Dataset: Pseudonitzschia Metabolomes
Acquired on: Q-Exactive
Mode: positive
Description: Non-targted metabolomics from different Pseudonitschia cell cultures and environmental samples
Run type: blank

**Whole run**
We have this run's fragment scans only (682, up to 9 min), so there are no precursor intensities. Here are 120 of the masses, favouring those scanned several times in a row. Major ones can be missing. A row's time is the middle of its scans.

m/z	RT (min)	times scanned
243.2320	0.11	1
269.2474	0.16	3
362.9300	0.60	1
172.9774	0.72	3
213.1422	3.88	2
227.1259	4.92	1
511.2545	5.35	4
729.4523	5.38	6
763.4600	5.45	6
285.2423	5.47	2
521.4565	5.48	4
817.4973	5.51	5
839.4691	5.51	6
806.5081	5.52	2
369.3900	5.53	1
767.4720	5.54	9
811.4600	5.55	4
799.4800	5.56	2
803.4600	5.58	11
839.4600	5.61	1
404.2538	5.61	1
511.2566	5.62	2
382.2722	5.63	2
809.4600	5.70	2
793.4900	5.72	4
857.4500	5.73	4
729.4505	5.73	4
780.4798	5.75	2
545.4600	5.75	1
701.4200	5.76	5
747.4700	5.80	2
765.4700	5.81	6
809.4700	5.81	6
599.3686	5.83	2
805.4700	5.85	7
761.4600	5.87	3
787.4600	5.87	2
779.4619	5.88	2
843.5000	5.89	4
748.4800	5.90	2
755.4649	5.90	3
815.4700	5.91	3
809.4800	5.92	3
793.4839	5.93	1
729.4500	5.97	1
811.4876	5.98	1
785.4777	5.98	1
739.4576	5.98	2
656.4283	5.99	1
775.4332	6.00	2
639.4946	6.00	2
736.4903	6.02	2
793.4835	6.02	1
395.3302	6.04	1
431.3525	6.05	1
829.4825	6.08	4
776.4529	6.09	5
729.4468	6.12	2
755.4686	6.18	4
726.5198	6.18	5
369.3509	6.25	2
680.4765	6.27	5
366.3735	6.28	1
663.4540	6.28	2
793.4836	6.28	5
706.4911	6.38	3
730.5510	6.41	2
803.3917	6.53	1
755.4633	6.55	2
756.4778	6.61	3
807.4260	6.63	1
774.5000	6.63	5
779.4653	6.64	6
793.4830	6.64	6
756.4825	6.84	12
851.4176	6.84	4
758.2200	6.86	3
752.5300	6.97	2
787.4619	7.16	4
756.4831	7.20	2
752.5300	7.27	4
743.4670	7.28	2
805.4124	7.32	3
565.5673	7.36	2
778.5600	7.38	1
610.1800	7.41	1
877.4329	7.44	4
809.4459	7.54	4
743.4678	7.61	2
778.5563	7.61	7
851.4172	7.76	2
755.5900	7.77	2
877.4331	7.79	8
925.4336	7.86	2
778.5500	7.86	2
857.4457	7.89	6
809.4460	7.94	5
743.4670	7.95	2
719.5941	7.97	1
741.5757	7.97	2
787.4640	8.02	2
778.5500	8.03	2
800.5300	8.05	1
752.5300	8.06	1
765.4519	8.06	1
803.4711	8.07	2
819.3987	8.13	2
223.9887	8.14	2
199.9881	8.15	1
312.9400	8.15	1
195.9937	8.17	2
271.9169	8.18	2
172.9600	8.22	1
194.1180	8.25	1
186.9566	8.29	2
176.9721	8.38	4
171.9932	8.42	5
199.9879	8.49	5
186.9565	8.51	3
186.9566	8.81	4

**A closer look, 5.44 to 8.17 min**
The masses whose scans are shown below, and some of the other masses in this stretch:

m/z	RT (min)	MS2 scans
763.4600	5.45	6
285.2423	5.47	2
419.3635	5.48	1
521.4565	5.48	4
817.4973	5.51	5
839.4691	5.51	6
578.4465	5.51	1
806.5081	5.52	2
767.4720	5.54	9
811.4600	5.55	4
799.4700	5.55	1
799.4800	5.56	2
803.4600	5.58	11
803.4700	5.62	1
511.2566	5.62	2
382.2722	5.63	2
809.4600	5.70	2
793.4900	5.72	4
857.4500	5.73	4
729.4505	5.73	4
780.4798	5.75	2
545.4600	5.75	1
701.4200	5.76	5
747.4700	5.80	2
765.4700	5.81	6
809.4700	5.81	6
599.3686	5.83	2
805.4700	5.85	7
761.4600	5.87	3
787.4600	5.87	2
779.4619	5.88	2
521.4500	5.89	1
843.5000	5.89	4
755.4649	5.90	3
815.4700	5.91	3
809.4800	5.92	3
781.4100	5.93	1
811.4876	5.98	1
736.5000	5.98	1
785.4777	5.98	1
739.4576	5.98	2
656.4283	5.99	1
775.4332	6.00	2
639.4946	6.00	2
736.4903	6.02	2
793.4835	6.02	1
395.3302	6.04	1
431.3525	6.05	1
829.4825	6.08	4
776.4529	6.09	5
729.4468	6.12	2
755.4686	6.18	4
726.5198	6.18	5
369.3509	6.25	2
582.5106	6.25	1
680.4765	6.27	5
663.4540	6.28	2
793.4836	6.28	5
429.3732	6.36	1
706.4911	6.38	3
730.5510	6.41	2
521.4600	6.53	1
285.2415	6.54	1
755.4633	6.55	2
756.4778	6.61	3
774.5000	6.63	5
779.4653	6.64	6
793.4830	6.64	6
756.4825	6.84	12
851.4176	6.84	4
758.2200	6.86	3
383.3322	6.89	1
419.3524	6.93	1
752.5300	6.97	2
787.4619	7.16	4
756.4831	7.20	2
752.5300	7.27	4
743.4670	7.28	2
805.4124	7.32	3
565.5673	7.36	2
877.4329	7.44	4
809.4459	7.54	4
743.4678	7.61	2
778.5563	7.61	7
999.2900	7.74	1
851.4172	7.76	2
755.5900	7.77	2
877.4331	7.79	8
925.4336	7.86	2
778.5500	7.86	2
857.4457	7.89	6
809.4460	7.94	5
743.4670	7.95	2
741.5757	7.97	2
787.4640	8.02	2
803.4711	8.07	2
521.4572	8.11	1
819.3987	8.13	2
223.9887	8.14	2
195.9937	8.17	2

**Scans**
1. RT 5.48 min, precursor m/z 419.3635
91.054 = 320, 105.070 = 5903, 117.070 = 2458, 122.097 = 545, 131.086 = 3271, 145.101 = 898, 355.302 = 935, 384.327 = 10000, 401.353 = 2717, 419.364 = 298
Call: Assigned ions: 401.353 C26H45N2O+, 384.327 C26H42NO+, 131.086 C10H11+, 105.070 C8H9+. C26H47N2O2+; most likely C26H46N2O2 as [M+H]+. No structure assigned. (p = 0.85)

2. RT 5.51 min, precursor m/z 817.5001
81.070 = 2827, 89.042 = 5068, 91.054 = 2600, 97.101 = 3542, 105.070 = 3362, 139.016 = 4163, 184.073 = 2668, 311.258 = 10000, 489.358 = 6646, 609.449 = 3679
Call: Low-mass fragments fit 105.070 C8H9+, 97.101 C7H13+, 91.054 C7H7+, 81.070 C6H9+. No confident formula. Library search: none.

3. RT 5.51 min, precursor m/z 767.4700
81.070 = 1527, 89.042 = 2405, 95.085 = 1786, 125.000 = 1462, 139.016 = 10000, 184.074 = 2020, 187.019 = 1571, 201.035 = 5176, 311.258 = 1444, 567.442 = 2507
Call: Low-mass fragments fit 95.085 C7H11+, 81.070 C6H9+. No confident formula. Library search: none.

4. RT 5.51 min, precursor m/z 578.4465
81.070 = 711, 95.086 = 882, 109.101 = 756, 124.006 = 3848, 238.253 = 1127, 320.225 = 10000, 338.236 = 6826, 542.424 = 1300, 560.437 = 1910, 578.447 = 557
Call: C31H64NO6S+; most likely C31H63NO6S as [M+H]+. No structure assigned. (p = 0.99). Class: Fatty Acyls.
Candidates for C31H63NO6S [M+H]+, with the chance of each:
12% CCCCCCCCCCCCCC(O)C(=O)NC(CS(=O)(=O)O)C(O)CCCCCCCCCCCCC
8% CC(C)CCCCCCCCCCC(O)C(=O)NC(CS(=O)(=O)O)C(O)CCCCCCCCCCC(C)C (in silico)
80% none of these

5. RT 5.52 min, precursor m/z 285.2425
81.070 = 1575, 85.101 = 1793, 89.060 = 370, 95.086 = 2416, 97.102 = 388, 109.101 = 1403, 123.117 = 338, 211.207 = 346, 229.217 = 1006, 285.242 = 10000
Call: Tentatively the lipid MG 14:0 (C17H34O4, [M+H-H2O]+). (p = 0.69)

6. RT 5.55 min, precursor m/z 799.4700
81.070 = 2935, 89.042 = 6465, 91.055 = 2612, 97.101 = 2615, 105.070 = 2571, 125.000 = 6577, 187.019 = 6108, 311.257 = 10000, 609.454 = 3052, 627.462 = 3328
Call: Low-mass fragments fit 105.070 C8H9+, 97.101 C7H13+, 91.055 C7H7+, 81.070 C6H9+. No confident formula. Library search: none.

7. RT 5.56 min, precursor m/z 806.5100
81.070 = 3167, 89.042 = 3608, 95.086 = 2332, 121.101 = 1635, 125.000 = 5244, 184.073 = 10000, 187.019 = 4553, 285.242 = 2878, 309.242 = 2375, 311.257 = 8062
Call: Peaks explained: 285.242 C17H33O3+, 89.042 C4H9S+, 81.070 C6H9+. Level 4: C41H76NO12S+.

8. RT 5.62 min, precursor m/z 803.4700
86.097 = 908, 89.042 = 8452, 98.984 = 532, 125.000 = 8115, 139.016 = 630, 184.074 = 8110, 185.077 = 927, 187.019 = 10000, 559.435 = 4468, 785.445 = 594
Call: Low-mass fragments fit 86.097 C5H12N+. No confident formula. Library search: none.

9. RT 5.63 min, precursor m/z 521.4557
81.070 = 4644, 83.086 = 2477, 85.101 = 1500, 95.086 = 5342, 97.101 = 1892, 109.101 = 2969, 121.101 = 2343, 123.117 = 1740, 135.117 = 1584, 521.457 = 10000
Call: C33H61O4+; most likely C33H62O5 as [M+H-H2O]+. No structure assigned. (p = 0.98) Class: Glycerolipids.

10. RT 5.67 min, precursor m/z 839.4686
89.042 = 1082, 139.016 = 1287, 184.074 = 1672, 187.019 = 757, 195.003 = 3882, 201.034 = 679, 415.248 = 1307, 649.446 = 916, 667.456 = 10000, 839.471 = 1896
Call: C42H73NaO13P+; most likely C42H73O13P as [M+Na]+. No structure assigned. (p = 0.94).
Candidates for C42H73O13P [M+Na]+, with the chance of each:
12% CCCCCCC=CCCCCCCCC(=O)OC(COC(=O)CCCC=CCC1C(O)CC(=O)C1C=CC(O)CCCCC)COP(=O)(O)OCC(O)CO
10% CCCCCCC=CCCCCCCCC(=O)OCC(COP(=O)(O)OCC(O)CO)OC(=O)CCCC=CCC1C(O)CC(=O)C1C=CC(O)CCCCC
78% none of these

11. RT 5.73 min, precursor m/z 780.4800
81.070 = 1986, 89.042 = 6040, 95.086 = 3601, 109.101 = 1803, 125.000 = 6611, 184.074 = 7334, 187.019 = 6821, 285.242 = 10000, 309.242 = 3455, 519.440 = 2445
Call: Low-mass fragments fit 109.101 C8H13+, 95.086 C7H11+, 81.070 C6H9+. No confident formula. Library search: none.

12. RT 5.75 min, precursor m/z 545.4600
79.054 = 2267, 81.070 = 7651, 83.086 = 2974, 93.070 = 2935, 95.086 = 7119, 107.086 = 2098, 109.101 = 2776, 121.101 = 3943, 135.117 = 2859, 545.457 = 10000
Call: Low-mass fragments fit 121.101 C9H13+, 95.086 C7H11+, 93.070 C7H9+, 83.086 C6H11+, 81.070 C6H9+. Formula candidates: C32H65O4S+, score 0.31. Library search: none.

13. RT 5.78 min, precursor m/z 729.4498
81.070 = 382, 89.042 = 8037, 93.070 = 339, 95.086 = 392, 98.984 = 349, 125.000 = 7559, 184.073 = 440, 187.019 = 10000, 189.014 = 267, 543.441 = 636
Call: Ion formula probably C42H66O8P+. This ion alone may not settle the call. (p = 0.63)

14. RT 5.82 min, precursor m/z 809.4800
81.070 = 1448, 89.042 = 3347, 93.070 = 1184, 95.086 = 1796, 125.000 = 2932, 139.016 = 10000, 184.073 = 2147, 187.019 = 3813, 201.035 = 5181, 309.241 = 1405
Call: Low-mass fragments fit 95.086 C7H11+, 93.070 C7H9+, 81.070 C6H9+. No confident formula. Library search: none.

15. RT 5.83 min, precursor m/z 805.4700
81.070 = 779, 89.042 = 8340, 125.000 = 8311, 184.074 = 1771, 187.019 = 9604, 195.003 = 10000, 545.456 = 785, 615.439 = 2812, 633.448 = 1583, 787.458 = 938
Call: Low-mass fragments fit 81.070 C6H9+. No confident formula. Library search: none.

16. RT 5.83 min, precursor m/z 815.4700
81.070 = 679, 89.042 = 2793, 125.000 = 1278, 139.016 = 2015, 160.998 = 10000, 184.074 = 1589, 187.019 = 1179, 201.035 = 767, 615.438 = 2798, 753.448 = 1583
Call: Low-mass fragments fit 81.070 C6H9+. No confident formula. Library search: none.

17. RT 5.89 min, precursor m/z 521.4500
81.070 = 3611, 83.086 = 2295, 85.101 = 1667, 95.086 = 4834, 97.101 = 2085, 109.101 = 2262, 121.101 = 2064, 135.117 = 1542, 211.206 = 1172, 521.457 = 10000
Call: Low-mass fragments fit 109.101 C8H13+, 97.101 C7H13+, 95.086 C7H11+, 83.086 C6H11+, 81.070 C6H9+. No confident formula. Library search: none.

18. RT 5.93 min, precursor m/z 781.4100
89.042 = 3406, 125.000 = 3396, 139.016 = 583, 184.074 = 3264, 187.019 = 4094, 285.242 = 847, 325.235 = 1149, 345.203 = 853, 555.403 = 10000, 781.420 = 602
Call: No confident formula. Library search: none.

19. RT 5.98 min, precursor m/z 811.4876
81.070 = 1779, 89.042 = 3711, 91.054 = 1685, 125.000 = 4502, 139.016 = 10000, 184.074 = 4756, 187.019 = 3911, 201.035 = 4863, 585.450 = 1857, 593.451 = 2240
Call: Low-mass fragments fit 91.054 C7H7+, 81.070 C6H9+. No confident formula. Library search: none.

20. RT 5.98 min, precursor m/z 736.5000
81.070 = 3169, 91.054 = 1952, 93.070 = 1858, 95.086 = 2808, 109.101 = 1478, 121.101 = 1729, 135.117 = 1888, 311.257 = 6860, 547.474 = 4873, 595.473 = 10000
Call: Low-mass fragments fit 135.117 C10H15+, 95.086 C7H11+, 93.070 C7H9+, 91.054 C7H7+, 81.070 C6H9+. No confident formula. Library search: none.

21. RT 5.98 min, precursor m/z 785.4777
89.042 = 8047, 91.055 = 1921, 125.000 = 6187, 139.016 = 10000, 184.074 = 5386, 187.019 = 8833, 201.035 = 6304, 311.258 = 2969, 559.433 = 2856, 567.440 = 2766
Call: Low-mass fragments fit 91.055 C7H7+. No confident formula. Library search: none.

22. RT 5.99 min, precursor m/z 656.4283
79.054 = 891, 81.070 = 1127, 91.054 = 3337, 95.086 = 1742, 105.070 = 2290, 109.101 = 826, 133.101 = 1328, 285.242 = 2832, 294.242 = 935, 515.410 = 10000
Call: Lipid: PE 30:4 (C35H62NO8P, [M+H]+).

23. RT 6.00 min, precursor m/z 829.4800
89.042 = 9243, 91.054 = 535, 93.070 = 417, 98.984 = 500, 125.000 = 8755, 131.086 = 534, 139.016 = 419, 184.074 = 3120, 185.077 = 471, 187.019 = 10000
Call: Low-mass fragments fit 131.086 C10H11+, 91.054 C7H7+. No confident formula. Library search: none.

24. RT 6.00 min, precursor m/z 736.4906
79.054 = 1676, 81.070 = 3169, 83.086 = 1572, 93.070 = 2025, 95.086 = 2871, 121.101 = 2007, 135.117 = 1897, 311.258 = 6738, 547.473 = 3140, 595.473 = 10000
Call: Ion formula C41H71NO8P+; adduct and structure open. (p = 1.00) Class: Glycerophospholipids.

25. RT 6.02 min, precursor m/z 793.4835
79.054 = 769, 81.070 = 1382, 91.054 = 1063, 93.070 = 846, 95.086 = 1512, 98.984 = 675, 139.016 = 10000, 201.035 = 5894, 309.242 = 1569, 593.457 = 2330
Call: Low-mass fragments fit 95.086 C7H11+, 93.070 C7H9+, 91.054 C7H7+, 81.070 C6H9+, 79.054 C6H7+. No confident formula. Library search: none.

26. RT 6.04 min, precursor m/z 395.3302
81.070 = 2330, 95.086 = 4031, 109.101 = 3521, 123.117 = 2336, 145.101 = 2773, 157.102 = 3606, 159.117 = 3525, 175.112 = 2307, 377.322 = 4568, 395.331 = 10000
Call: Peaks explained: 377.322 C28H41+, 157.102 C12H13+, 95.086 C7H11+. Ion formula C28H43O+; adduct and structure open. (p = 1.00)

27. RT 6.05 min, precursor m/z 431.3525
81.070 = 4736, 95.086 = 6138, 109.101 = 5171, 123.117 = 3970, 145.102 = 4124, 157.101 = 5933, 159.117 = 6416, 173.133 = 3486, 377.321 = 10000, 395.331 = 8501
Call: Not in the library, but it fragments like cholestan-6-oxo-3,5-diol (LMST01010126) (CC(C)CCCC(C)C1CCC2C3CC(=O)C4(O)CC(O)CCC4(C)C3CCC12C) offset by +12.0000 = +C. Formula C28H46O3, [M+H]+. The formula is firmer than the structure.

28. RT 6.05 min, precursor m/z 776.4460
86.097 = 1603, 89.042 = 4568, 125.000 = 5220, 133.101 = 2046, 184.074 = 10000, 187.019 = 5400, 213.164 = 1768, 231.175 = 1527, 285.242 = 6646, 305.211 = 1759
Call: Low-mass fragments fit 133.101 C10H13+, 86.097 C5H12N+. No confident formula. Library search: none.

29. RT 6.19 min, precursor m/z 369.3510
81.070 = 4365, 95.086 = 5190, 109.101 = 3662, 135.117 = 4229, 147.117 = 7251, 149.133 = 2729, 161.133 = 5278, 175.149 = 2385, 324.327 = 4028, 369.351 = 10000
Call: Assigned ions: 161.133 C12H17+, 147.117 C11H15+, 95.086 C7H11+. Ion formula C27H45+; adduct and structure open. (p = 1.00) Class: Steroids and steroid derivatives.

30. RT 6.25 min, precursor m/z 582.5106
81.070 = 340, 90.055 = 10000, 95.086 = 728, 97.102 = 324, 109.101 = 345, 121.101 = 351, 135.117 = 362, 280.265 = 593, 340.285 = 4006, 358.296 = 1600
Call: Fragment formulas: 358.296 C20H40NO4+, 340.285 C20H38NO3+, 90.055 C3H8NO2+. C35H68NO5+; most likely C35H67NO5 as [M+H]+. No structure assigned. (p = 0.99). Class: Carboxylic acids and derivatives.
Candidates for C35H67NO5 [M+H]+, with the chance of each:
20% COC(=O)CNC(=O)CC(CCCCCCCCCCCC(C)C)OC(=O)CCCCCCCCCCCC(C)C (in silico)
80% none of these

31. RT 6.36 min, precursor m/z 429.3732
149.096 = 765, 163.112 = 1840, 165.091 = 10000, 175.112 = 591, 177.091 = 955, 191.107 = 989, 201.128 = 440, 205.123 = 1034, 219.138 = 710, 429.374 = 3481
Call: Ion formula C29H49O2+; adduct and structure open. (p = 0.99) Class: Prenol lipids.

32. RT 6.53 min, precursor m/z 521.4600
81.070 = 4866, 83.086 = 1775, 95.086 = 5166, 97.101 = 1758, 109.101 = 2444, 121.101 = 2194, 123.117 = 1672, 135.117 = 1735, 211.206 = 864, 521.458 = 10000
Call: Low-mass fragments fit 121.101 C9H13+, 109.101 C8H13+, 95.086 C7H11+, 83.086 C6H11+, 81.070 C6H9+. No confident formula. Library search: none.

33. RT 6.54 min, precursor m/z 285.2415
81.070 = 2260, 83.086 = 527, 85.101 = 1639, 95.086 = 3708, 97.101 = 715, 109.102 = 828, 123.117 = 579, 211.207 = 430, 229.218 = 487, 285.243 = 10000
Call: Tentatively the lipid MG 14:0 (C17H34O4, [M+H-H2O]+). (p = 0.67)

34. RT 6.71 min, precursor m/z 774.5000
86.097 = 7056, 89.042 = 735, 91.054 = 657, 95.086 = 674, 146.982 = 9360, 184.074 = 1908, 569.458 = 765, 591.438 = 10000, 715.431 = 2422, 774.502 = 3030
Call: Low-mass fragments fit 95.086 C7H11+, 91.054 C7H7+, 86.097 C5H12N+. No confident formula. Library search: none.

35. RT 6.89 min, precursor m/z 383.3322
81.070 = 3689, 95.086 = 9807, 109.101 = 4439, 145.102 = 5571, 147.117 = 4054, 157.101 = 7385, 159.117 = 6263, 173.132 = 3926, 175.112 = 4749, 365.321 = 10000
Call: Fragment formulas: 365.321 C27H41+, 95.086 C7H11+. Ion formula C27H43O+; adduct and structure open. (p = 1.00) Class: Steroids and steroid derivatives.

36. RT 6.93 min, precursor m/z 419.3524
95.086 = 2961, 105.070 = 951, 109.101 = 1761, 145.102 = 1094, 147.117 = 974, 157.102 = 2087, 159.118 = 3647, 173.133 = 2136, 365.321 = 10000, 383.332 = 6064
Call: Fragment formulas: 383.332 C27H43O+, 365.321 C27H41+. C27H47O3+; most likely C27H46O3 as [M+H]+. No structure assigned. (p = 0.93) Class: Steroids and steroid derivatives.

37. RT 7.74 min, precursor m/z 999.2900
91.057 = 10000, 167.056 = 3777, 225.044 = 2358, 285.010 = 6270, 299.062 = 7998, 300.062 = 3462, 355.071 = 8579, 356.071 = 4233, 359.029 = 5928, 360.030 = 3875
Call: Reads as siloxane background ion. (p = 0.95)

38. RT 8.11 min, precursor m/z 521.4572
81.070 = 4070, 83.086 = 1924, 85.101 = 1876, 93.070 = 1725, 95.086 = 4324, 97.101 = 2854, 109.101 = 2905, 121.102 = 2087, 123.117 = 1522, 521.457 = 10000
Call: Ion formula C33H61O4+; adduct and structure open. (p = 1.00) Class: Glycerolipids.

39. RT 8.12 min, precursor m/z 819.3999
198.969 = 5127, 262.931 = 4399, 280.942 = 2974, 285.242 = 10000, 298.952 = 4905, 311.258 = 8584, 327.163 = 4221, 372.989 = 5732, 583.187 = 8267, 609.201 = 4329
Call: No confident formula. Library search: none.

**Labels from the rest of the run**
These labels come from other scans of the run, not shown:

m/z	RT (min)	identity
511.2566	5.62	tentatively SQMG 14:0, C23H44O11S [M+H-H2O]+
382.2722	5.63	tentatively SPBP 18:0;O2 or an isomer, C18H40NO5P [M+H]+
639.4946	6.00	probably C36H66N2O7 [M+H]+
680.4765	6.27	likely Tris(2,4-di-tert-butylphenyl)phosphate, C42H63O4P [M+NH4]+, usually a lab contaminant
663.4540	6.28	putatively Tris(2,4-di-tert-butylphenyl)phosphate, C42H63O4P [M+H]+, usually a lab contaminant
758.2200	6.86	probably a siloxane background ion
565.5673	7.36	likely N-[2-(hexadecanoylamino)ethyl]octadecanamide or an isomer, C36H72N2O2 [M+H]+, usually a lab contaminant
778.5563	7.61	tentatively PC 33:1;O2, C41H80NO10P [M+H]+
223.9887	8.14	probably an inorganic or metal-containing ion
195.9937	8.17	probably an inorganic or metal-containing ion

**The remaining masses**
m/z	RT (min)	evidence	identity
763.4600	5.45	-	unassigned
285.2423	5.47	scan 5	tentatively MG 14:0, C17H34O4 [M+H-H2O]+
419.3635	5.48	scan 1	probably C26H46N2O2 [M+H]+
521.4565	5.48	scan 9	probably C33H62O5 [M+H-H2O]+
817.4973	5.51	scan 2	unassigned
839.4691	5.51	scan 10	probably C42H73O13P [M+Na]+
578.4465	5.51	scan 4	probably C31H63NO6S [M+H]+
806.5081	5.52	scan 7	C41H76NO12S+
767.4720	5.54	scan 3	unassigned
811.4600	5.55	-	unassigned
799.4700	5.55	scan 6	unassigned
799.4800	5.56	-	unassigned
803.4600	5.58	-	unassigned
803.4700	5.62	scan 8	unassigned
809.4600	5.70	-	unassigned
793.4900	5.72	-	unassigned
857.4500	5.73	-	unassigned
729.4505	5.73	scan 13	tentatively C42H66O8P+
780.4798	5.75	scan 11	unassigned
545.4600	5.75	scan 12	unassigned
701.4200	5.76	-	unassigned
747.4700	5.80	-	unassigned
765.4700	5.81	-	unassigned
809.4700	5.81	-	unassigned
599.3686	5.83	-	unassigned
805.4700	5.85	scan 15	unassigned
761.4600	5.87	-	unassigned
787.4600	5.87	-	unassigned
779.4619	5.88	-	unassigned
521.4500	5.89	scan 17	unassigned
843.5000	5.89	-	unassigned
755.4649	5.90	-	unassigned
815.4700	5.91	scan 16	unassigned
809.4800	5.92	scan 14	unassigned
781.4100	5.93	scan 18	unassigned
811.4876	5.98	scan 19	unassigned
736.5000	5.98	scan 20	unassigned
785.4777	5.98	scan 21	unassigned
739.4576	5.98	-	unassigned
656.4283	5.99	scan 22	PE 30:4, C35H62NO8P [M+H]+
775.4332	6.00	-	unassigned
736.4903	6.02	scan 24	C41H71NO8P+
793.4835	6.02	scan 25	unassigned
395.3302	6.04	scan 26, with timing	probably [M+H-2H2O]+ of the molecule that gives 431.3525 (C28H46O3)
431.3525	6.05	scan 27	probably C28H46O3 [M+H]+
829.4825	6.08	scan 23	unassigned
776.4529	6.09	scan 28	unassigned
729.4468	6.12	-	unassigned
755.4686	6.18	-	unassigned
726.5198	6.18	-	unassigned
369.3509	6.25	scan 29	C27H45+
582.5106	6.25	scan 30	probably C35H67NO5 [M+H]+
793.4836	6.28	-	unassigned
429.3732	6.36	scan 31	C29H49O2+
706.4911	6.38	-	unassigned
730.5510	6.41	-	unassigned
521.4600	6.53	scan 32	unassigned
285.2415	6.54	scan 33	tentatively MG 14:0, C17H34O4 [M+H-H2O]+
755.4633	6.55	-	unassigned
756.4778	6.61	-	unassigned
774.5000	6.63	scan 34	unassigned
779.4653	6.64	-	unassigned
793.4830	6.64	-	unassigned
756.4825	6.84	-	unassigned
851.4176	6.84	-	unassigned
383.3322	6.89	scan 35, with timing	probably [M+H-2H2O]+ of the molecule that gives 419.3524 (C27H46O3)
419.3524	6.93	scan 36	probably C27H46O3 [M+H]+
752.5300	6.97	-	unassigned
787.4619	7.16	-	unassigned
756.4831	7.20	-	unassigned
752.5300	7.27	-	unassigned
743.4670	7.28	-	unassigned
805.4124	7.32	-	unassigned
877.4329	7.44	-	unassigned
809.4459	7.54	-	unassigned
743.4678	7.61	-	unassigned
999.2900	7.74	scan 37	probably a siloxane background ion
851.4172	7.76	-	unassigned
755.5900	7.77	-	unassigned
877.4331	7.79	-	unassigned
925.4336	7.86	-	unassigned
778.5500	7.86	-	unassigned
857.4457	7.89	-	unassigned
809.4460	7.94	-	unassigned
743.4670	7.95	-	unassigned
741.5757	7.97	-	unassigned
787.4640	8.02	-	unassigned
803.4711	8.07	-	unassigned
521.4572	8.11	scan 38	C33H61O4+
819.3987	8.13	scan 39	unassigned

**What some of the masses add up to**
- At 6.05 min, 2 masses probably come from one molecule, C28H46O3: 431.3525 [M+H]+ and 395.3302 [M+H-2H2O]+.
- At 6.93 min, 2 masses probably come from one molecule, C27H46O3: 419.3524 [M+H]+ and 383.3322 [M+H-2H2O]+.